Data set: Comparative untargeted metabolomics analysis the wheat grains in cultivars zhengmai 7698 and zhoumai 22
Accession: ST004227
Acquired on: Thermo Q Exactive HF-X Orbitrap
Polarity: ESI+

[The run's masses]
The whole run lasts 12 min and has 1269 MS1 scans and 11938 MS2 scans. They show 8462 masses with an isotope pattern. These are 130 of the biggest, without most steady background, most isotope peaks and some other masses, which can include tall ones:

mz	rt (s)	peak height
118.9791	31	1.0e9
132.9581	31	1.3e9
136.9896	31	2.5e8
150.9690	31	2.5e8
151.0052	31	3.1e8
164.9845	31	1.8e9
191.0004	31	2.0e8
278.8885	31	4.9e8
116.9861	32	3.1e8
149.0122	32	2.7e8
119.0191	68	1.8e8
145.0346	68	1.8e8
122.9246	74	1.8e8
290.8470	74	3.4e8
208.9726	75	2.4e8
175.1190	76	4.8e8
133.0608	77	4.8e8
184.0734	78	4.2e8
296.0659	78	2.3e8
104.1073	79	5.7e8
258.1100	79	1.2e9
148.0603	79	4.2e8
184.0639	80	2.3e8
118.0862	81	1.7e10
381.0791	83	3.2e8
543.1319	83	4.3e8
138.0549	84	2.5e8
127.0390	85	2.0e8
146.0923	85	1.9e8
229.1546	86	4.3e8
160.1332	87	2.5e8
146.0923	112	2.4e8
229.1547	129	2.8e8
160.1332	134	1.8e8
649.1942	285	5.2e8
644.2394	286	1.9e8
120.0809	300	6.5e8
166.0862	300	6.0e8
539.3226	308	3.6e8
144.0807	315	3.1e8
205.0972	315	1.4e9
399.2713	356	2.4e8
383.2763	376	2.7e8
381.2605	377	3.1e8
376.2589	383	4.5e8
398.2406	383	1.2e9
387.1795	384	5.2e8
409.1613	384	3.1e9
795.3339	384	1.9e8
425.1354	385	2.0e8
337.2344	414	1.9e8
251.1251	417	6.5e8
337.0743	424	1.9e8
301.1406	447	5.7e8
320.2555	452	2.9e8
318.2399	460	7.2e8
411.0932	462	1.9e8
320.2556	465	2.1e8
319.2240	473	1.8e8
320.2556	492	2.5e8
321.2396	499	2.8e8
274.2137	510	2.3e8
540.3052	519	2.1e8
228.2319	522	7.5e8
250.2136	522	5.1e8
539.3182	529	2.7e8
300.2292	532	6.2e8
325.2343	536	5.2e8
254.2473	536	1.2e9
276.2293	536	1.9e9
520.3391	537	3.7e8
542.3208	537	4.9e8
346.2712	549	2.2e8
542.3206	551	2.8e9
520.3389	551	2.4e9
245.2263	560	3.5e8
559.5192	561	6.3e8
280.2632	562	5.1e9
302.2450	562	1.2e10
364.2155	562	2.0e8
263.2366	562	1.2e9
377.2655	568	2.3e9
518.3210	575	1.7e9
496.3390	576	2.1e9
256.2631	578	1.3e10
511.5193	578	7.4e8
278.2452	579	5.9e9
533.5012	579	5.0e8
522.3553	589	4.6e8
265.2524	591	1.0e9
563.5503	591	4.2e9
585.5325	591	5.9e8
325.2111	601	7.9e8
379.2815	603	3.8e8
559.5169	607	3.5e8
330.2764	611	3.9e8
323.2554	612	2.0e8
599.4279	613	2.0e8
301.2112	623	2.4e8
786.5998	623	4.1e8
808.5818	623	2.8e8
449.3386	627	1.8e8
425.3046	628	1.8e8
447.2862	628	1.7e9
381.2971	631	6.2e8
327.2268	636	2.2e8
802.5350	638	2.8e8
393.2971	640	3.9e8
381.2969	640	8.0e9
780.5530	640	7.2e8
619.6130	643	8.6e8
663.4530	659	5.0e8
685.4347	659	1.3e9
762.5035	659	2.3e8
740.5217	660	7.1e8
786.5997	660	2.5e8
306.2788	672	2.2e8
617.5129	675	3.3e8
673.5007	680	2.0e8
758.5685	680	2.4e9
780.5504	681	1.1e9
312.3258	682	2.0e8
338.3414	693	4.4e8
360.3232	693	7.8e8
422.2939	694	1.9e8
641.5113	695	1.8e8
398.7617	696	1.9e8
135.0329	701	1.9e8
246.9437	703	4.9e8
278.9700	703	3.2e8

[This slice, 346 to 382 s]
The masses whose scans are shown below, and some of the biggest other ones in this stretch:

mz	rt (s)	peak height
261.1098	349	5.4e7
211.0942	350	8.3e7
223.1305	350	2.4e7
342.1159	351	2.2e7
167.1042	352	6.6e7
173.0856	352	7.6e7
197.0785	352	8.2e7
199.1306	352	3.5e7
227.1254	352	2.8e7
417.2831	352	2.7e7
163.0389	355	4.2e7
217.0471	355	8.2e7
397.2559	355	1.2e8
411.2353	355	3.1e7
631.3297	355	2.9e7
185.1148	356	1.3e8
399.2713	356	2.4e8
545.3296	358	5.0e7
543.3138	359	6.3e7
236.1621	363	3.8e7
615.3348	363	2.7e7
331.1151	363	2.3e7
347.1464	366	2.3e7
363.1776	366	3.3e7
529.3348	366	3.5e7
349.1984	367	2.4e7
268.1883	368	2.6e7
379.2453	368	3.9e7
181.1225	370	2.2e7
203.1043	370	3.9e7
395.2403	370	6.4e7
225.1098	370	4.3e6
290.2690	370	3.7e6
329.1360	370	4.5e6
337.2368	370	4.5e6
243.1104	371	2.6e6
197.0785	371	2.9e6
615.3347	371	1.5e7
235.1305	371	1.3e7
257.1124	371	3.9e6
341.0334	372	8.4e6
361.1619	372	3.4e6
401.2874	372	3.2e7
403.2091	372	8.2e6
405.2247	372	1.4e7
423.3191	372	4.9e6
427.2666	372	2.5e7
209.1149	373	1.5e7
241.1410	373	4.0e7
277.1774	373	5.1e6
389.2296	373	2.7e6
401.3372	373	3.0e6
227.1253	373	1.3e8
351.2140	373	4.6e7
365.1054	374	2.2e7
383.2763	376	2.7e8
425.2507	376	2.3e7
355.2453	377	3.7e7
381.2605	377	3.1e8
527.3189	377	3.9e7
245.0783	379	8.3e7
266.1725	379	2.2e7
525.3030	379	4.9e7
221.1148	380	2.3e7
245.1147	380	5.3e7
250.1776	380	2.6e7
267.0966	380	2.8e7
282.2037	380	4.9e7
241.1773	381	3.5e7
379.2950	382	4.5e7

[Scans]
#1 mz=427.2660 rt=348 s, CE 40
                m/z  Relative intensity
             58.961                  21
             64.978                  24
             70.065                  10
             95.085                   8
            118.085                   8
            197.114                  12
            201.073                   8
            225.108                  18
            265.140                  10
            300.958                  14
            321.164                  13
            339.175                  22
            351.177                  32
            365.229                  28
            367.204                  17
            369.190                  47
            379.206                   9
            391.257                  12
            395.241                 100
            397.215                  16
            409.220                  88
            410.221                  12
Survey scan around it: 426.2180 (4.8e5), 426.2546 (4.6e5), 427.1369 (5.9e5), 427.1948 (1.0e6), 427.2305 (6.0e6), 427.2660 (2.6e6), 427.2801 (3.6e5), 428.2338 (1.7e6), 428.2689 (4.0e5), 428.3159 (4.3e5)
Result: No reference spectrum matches. No confident formula. Mass differences fit CH4O to 395.241. Small ions: 95.085 C7H11+, 70.065 C4H8N+. The spectrum may be mixed.

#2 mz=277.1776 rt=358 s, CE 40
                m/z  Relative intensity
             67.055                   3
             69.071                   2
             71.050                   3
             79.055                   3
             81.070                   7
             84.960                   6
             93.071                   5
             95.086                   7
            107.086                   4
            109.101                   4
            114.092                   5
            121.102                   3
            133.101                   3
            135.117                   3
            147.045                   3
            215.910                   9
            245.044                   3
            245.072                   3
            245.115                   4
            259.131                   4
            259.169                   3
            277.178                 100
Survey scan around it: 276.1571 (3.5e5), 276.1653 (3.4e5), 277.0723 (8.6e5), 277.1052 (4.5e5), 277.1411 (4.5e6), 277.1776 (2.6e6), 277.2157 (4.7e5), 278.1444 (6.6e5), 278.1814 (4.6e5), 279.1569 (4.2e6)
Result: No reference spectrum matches. No confident formula. Small ions: 135.117 C10H15+, 121.102 C9H13+, 114.092 C6H12NO+, 109.101 C8H13+, 107.086 C8H11+, 95.086 C7H11+, 93.071 C7H9+, 81.070 C6H9+, 79.055 C6H7+, 71.050 C4H7O+, 69.071 C5H9+, 67.055 C5H7+. The spectrum may be mixed.

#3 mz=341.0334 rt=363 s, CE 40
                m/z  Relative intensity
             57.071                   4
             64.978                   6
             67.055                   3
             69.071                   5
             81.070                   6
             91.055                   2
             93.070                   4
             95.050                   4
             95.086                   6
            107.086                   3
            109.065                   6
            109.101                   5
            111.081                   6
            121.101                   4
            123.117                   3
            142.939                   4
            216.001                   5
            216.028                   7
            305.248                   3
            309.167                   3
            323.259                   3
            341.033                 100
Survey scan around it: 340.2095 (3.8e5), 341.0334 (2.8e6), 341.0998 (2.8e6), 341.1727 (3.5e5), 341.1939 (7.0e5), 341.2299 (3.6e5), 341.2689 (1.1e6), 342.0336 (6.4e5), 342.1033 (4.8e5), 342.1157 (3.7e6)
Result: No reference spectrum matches. No confident formula. Small ions: 123.117 C9H15+, 121.101 C9H13+, 109.101 C8H13+, 107.086 C8H11+, 95.086 C7H11+, 95.050 C6H7O+, 93.070 C7H9+, 91.055 C7H7+, 81.070 C6H9+, 69.071 C5H9+, 67.055 C5H7+, 57.071 C4H9+. Commonly read as 91.055 (benzyl or tropylium), though other structures fit. The spectrum may be mixed.

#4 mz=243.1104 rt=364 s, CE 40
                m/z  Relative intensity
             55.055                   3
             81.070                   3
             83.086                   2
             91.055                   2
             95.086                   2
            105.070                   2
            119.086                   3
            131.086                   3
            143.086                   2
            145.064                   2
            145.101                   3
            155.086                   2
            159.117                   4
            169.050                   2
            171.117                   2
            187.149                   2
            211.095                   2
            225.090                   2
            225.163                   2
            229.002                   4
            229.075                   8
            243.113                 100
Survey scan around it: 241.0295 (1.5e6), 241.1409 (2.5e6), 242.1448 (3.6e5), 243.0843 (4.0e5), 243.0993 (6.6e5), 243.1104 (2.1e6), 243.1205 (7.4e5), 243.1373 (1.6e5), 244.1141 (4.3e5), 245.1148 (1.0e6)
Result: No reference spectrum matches. No confident formula. Small ions: 145.101 C11H13+, 143.086 C11H11+, 131.086 C10H11+, 119.086 C9H11+, 105.070 C8H9+, 95.086 C7H11+, 91.055 C7H7+, 83.086 C6H11+, 81.070 C6H9+, 55.055 C4H7+. Commonly read as 91.055 (benzyl or tropylium), though other structures fit.

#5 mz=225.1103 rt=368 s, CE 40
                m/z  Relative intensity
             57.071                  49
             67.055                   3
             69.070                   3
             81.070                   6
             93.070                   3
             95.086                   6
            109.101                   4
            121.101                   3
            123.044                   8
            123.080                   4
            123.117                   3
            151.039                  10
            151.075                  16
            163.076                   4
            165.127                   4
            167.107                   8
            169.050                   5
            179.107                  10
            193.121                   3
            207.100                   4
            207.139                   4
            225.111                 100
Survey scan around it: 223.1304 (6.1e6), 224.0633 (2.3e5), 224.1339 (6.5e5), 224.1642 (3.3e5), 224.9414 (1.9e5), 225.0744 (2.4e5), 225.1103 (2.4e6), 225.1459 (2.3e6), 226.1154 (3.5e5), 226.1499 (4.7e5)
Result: Ion formula probably C10H18NaO4+. The call may need more than this one scan. Estimated probability 0.78. The spectrum may be mixed.
Peak formulas, by exact mass: 225.111 precursor; 207.100 C10H16NaO3+ loss of H2O; 167.107 C10H15O2+; 151.075 C9H11O2+; 123.117 C9H15+; 123.080 C8H11O+; 123.044 C7H7O2+; 121.101 C9H13+; 109.101 C8H13+; 95.086 C7H11+; 93.070 C7H9+; 81.070 C6H9+; 69.070 C5H9+; 67.055 C5H7+; 57.071 C4H9+

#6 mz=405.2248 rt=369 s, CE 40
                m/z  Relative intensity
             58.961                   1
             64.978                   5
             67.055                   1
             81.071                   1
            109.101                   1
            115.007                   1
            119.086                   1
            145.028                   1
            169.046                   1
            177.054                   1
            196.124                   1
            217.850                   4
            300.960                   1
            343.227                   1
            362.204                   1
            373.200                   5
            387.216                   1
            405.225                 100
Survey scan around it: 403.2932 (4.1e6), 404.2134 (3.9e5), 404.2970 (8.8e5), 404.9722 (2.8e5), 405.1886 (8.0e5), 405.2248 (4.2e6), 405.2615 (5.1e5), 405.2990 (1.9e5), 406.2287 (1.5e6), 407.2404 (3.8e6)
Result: Ion formula probably C21H34NaO6+.

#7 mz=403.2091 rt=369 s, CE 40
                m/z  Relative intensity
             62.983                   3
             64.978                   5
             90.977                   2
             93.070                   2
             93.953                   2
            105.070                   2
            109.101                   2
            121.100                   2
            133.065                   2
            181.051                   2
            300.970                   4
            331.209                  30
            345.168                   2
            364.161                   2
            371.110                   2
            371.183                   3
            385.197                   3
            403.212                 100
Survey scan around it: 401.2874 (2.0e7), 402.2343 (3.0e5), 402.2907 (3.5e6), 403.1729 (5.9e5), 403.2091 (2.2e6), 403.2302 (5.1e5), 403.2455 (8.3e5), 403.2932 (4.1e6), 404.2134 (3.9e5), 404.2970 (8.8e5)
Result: Ion formula probably C21H32NaO6+. The spectrum may be mixed.

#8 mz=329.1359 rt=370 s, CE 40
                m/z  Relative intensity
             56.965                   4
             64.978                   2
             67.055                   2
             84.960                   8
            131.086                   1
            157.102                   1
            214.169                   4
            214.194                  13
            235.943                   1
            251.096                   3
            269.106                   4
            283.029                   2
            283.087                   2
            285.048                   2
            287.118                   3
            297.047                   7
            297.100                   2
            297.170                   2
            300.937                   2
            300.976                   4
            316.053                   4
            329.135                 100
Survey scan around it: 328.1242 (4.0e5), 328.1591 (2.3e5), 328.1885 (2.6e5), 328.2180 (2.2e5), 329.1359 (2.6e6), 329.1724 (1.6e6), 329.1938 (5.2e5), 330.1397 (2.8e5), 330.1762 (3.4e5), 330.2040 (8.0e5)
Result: Ion formula probably C17H22NaO5+. Another ion of the same compound would help confirm this.

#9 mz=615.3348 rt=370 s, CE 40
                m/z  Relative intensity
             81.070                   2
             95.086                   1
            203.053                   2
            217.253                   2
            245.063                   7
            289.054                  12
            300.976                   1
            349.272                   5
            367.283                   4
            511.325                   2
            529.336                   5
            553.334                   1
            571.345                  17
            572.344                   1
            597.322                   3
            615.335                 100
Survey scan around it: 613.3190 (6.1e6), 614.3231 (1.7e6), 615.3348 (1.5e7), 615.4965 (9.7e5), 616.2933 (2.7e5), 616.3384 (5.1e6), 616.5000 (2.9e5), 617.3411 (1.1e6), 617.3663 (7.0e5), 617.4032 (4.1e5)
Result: Likely formula C29H52O12 ([M+Na]+, ion C29H52NaO12+). Estimated probability 0.89.
Peak formulas, by exact mass: 615.335 precursor; 571.345 C28H52NaO10+ loss of CO2; 553.334 C28H50NaO9+ loss of CH2O3; 529.336 C26H50NaO9+ loss of C3H2O3; 367.283 C20H40NaO4+; 349.272 C20H38NaO3+; 289.054 C9H14NaO9+; 245.063 C8H14NaO7+; 203.053 C6H12NaO6+; 95.086 C7H11+; 81.070 C6H9+

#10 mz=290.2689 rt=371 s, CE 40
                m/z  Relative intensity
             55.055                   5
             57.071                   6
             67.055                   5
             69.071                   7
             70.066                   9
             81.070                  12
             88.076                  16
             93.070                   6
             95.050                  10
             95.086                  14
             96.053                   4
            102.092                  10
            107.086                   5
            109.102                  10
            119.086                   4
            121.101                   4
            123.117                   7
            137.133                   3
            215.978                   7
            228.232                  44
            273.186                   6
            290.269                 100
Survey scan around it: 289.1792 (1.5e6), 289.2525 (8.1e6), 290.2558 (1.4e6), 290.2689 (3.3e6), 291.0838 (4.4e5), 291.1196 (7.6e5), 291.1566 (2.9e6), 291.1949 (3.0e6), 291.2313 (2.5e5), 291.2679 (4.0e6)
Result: Ion formula probably C16H36NO3+. Estimated probability 0.80.
Peak formulas, by exact mass: 290.269 precursor; 228.232 C14H30NO+ loss of C2H6O2; 137.133 C10H17+; 123.117 C9H15+; 121.101 C9H13+; 119.086 C9H11+; 109.102 C8H13+; 107.086 C8H11+; 95.086 C7H11+; 95.050 C6H7O+; 93.070 C7H9+; 81.070 C6H9+; 69.071 C5H9+; 67.055 C5H7+; 57.071 C4H9+; 55.055 C4H7+

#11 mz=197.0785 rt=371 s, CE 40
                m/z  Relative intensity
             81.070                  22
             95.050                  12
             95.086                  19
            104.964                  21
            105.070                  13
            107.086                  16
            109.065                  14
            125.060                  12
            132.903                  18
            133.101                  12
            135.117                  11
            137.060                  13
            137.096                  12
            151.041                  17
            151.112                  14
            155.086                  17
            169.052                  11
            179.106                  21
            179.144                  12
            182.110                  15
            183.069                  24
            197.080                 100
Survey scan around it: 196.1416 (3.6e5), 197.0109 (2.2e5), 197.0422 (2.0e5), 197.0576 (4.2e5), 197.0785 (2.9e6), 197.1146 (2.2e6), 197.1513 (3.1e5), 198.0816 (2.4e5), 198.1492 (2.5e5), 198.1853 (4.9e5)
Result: Ion formula probably C8H14NaO4+. The call may need more than this one scan. The spectrum may be mixed.

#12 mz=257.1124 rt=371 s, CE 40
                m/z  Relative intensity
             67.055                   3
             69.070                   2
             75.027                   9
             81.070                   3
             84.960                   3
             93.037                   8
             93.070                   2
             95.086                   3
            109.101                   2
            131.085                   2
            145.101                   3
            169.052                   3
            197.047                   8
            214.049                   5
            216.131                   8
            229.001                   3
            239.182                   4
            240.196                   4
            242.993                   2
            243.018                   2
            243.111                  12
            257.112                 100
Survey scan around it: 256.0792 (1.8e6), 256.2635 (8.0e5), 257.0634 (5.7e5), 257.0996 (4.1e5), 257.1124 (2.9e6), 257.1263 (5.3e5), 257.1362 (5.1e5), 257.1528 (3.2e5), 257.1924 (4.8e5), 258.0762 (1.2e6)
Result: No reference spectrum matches. No confident formula. Small ions: 145.101 C11H13+, 95.086 C7H11+, 93.070 C7H9+, 81.070 C6H9+, 69.070 C5H9+, 67.055 C5H7+. The spectrum may be mixed.

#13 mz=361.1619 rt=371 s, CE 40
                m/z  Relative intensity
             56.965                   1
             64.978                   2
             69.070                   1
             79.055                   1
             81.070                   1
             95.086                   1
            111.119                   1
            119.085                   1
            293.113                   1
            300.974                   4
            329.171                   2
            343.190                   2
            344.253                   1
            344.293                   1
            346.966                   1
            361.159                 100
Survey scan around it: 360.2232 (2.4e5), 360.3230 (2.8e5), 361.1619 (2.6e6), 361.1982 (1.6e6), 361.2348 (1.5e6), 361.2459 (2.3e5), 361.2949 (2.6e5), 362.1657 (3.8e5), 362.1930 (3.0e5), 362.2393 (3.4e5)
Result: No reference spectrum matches. No confident formula. Small ions: 119.085 C9H11+, 95.086 C7H11+, 81.070 C6H9+, 79.055 C6H7+, 69.070 C5H9+. The spectrum may be mixed.

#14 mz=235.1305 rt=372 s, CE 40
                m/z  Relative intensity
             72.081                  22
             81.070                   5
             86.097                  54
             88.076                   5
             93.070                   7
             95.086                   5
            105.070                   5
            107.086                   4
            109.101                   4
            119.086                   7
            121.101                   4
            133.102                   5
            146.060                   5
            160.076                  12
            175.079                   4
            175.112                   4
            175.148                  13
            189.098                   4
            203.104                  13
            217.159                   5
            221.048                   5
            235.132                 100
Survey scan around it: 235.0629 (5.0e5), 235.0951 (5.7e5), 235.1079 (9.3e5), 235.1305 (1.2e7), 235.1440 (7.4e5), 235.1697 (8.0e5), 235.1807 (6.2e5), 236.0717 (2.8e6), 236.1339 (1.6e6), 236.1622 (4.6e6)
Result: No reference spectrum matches. No confident formula. Mass differences fit CH4O to 203.104. Small ions: 121.101 C9H13+, 109.101 C8H13+, 107.086 C8H11+, 95.086 C7H11+, 93.070 C7H9+, 88.076 C4H10NO+, 86.097 C5H12N+, 81.070 C6H9+, 72.081 C4H10N+. Commonly read as 86.097 (leucine or isoleucine immonium), though other structures fit.

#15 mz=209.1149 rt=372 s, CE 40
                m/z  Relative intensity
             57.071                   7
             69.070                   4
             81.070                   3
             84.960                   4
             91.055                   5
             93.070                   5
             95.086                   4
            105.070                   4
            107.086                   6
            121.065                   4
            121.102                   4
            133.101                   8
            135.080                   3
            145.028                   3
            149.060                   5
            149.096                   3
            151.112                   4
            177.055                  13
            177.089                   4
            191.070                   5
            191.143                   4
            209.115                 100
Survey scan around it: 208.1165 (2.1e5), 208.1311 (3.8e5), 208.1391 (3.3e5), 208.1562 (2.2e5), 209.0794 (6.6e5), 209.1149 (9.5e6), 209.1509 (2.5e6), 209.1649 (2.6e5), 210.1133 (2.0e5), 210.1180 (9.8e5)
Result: Likely formula C10H18O3 ([M+Na]+, ion C10H18NaO3+). Estimated probability 0.75.
Peak formulas, by exact mass: 209.115 precursor; 177.089 C9H14NaO2+ loss of CH4O; 151.112 C10H15O+; 149.096 C10H13O+; 135.080 C9H11O+; 133.101 C10H13+; 121.102 C9H13+; 121.065 C8H9O+; 107.086 C8H11+; 105.070 C8H9+; 95.086 C7H11+; 93.070 C7H9+; 91.055 C7H7+; 81.070 C6H9+; 69.070 C5H9+; 57.071 C4H9+

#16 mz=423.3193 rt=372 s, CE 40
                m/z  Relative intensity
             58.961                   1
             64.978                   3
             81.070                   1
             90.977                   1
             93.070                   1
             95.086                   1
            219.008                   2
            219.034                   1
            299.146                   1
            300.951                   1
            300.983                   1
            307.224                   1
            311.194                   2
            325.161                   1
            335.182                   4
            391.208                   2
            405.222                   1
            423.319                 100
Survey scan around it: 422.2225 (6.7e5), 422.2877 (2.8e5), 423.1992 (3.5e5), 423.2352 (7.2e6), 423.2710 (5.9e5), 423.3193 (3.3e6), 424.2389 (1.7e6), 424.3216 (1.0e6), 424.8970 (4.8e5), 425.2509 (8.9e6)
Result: The ion is C22H44N2NaO4+. Another ion of the same compound would help confirm this. The spectrum may be mixed.

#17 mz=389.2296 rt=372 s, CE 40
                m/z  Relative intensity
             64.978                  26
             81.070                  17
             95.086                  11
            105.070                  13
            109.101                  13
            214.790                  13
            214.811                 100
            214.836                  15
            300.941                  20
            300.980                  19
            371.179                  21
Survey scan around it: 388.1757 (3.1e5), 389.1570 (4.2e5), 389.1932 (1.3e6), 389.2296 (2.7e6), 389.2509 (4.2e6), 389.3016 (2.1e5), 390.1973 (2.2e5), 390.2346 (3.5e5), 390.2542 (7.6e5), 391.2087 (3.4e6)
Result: The ion is C21H34NaO5+. Another ion of the same compound would help confirm this. The spectrum may be mixed.

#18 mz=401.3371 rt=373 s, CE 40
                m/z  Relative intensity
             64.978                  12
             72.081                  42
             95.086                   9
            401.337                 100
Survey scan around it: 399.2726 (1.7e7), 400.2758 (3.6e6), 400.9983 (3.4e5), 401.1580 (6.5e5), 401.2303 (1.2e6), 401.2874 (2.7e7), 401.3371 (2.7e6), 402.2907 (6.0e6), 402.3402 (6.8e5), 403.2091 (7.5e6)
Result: Likely formula C22H44N2O4 ([M+H]+, ion C22H45N2O4+). A better scan would help confirm this. Estimated probability 0.90. The spectrum may be mixed.
Peak formulas, by exact mass: 401.337 precursor; 95.086 C7H11+; 72.081 C4H10N+

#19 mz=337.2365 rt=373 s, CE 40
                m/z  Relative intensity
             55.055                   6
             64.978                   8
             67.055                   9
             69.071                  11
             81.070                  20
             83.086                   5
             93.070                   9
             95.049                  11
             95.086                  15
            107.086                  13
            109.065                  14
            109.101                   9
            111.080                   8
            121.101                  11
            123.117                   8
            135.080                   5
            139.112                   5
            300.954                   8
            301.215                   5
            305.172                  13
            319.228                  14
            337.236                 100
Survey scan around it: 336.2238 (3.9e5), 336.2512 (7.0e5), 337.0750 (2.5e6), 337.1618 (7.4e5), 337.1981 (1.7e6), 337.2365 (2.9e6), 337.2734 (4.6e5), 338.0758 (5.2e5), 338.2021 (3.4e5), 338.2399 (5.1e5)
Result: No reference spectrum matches. Candidate ion formulas, none certain: C20H33O4+ 0.93. The first would be C20H32O4 as [M+H]+. Under C20H33O4+: assigned product ions: 319.228 C20H31O3+, 139.112 C9H15O+, 135.080 C9H11O+, 123.117 C9H15+, 121.101 C9H13+, 111.080 C7H11O+, 109.101 C8H13+, 109.065 C7H9O+, 107.086 C8H11+, 95.086 C7H11+, 95.049 C6H7O+, 93.070 C7H9+, 83.086 C6H11+, 81.070 C6H9+, 69.071 C5H9+, 67.055 C5H7+, 55.055 C4H7+. Mass differences fit H2O to 319.228. The spectrum may be mixed.

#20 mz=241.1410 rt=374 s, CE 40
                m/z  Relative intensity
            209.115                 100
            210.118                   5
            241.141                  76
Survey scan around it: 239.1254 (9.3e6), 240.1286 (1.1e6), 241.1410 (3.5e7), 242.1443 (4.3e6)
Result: Likely formula C11H22O4 ([M+Na]+, ion C11H22NaO4+). A better scan would help confirm this. Estimated probability 0.72.
Peak formulas, by exact mass: 241.141 precursor; 209.115 C10H18NaO3+ loss of CH4O

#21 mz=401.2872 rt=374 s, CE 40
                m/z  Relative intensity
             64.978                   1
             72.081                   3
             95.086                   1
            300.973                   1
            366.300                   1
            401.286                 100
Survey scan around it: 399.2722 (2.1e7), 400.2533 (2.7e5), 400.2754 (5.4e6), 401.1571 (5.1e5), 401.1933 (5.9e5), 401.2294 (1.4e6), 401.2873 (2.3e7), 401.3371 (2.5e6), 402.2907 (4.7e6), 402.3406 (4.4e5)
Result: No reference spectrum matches. No confident formula. Small ions: 95.086 C7H11+, 72.081 C4H10N+.

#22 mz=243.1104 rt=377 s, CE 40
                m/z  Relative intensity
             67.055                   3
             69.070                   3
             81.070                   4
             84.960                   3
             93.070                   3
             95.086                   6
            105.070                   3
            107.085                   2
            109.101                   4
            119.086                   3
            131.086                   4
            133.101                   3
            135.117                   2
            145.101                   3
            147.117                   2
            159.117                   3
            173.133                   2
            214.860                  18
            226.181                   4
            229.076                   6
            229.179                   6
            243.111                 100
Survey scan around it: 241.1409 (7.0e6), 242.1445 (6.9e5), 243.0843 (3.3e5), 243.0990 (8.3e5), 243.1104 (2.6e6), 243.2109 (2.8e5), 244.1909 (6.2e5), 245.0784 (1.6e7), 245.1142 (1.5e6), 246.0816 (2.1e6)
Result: The ion is C12H16N2NaO2+. Another ion of the same compound would help confirm this. Estimated probability 0.98.
Peak formulas, by exact mass: 243.111 precursor; 159.117 C12H15+ loss of HN2NaO2; 147.117 C11H15+ loss of CHN2NaO2; 145.101 C11H13+ loss of CH3N2NaO2; 135.117 C10H15+; 133.101 C10H13+; 131.086 C10H11+; 119.086 C9H11+; 109.101 C8H13+; 107.085 C8H11+; 105.070 C8H9+; 95.086 C7H11+; 93.070 C7H9+; 81.070 C6H9+; 69.070 C5H9+; 67.055 C5H7+

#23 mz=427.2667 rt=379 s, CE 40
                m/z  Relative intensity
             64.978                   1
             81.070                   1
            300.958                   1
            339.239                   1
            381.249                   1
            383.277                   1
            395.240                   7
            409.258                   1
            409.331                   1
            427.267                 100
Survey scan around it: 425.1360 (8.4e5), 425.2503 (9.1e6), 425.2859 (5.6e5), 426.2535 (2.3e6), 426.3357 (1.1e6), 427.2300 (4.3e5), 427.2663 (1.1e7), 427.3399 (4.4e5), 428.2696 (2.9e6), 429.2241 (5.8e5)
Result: Ion formula probably C21H40NaO7+. Estimated probability 0.81.
Peak formulas, by exact mass: 427.267 precursor; 409.258 C21H38NaO6+ loss of H2O; 395.240 C20H36NaO6+ loss of CH4O; 383.277 C20H40NaO5+ loss of CO2; 339.239 C16H35O7+ loss of C5H5Na; 81.070 C6H9+

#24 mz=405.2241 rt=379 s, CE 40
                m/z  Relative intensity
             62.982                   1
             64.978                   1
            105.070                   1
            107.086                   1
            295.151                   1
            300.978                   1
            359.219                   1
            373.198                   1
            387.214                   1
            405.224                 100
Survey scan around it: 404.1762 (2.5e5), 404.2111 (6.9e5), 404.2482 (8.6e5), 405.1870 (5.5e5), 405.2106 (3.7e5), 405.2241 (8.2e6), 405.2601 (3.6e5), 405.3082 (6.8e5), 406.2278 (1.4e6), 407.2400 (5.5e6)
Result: Likely formula C21H34O6 ([M+Na]+, ion C21H34NaO6+). Estimated probability 0.74.
Peak formulas, by exact mass: 405.224 precursor; 387.214 C21H32NaO5+ loss of H2O; 373.198 C20H30NaO5+ loss of CH4O; 359.219 C20H32NaO4+ loss of CH2O2; 295.151 C14H24NaO5+; 107.086 C8H11+; 105.070 C8H9+

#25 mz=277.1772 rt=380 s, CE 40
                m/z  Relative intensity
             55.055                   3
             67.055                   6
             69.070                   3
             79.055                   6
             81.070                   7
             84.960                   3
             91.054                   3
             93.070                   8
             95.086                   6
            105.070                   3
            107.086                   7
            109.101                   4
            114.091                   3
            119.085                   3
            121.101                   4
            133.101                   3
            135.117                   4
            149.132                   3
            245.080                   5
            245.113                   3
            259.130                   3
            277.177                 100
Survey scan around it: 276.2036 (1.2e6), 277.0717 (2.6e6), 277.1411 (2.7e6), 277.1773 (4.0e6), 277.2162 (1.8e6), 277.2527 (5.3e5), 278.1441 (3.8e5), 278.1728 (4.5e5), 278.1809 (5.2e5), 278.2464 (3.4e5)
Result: Likely formula C15H26O3 ([M+Na]+, ion C15H26NaO3+). Estimated probability 0.82. The spectrum may be mixed.
Peak formulas, by exact mass: 277.177 precursor; 149.132 C11H17+; 135.117 C10H15+; 133.101 C10H13+; 121.101 C9H13+; 119.085 C9H11+; 109.101 C8H13+; 107.086 C8H11+; 105.070 C8H9+; 95.086 C7H11+; 93.070 C7H9+; 91.054 C7H7+; 81.070 C6H9+; 79.055 C6H7+; 69.070 C5H9+; 67.055 C5H7+; 55.055 C4H7+

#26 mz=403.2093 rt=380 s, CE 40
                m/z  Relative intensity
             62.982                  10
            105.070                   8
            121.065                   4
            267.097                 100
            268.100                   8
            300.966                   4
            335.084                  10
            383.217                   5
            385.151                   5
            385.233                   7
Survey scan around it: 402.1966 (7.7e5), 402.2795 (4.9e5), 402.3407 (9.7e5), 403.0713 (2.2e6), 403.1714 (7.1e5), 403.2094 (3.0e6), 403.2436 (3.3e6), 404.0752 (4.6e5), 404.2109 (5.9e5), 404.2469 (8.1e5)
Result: Ion formula probably C21H32NaO6+. A better scan would help confirm this. The spectrum may be mixed.

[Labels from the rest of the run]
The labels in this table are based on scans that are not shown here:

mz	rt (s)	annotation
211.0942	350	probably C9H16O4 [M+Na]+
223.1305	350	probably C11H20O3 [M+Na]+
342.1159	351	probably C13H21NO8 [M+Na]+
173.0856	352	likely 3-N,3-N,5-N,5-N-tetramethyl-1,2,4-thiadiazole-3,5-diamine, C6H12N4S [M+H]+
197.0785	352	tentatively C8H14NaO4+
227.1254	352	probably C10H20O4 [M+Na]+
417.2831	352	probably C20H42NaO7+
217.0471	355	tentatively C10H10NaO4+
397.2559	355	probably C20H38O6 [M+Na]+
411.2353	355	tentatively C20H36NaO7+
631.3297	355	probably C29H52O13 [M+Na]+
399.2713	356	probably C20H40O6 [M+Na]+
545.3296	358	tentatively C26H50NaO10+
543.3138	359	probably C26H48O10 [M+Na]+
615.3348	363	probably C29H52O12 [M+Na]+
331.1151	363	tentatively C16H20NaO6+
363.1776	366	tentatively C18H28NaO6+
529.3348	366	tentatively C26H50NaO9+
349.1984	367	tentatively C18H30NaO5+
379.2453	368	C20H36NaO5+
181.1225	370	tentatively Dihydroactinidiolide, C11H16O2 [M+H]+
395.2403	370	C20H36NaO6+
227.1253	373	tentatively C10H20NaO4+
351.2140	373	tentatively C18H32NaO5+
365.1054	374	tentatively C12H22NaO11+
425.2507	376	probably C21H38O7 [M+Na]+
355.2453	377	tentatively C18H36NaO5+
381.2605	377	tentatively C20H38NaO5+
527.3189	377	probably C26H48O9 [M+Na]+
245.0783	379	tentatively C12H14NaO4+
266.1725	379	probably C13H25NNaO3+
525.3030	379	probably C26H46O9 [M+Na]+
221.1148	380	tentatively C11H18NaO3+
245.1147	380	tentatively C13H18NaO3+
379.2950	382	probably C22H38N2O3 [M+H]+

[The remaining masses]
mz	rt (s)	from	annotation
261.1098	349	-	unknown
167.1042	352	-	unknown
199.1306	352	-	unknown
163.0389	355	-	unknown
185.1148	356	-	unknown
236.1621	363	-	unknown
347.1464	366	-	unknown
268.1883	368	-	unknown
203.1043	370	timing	probably [M+Na]+ of the molecule that gives 181.1225 (tentatively Dihydroactinidiolide)
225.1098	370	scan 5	tentatively C10H18NaO4+ (the spectrum may be mixed)
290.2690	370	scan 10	tentatively C16H36NO3+
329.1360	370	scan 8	tentatively C17H22NaO5+
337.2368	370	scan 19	unknown
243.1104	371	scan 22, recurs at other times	probably C12H16N2NaO2+ (perhaps background, or a peak's tail)
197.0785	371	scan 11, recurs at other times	tentatively C8H14NaO4+ (the spectrum may be mixed) (perhaps background, or a peak's tail)
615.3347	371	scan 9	probably C29H52O12 [M+Na]+
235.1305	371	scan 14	unknown
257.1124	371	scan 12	unknown
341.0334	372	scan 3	unknown
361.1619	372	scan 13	unknown
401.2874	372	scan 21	unknown
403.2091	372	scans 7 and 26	tentatively C21H32NaO6+ (the spectrum may be mixed)
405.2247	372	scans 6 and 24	probably C21H34O6 [M+Na]+
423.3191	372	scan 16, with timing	probably [M+Na]+ of the molecule that gives 401.3372 (C22H44N2O4)
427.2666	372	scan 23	tentatively C21H40NaO7+
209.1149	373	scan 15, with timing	C10H18NaO3+, probably an in-source fragment of the molecule that gives 241.1410 (C11H22O4)
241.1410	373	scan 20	probably C11H22O4 [M+Na]+
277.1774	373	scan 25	probably C15H26O3 [M+Na]+ (the spectrum may be mixed)
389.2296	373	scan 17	probably C21H34NaO5+ (the spectrum may be mixed)
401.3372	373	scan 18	probably C22H44N2O4 [M+H]+ (the spectrum may be mixed)
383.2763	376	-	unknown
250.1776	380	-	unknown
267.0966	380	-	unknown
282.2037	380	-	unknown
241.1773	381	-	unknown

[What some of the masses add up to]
- At 370 s, 2 masses probably come from one molecule, tentatively Dihydroactinidiolide (C11H16O2): 181.1225 [M+H]+ and 203.1043 [M+Na]+.
- At 373 s, 2 masses probably come from one molecule, C11H22O4: 241.1410 [M+Na]+ and 209.1149 fragment.
- At 373 s, 2 masses probably come from one molecule, C22H44N2O4: 401.3372 [M+H]+ and 423.3191 [M+Na]+.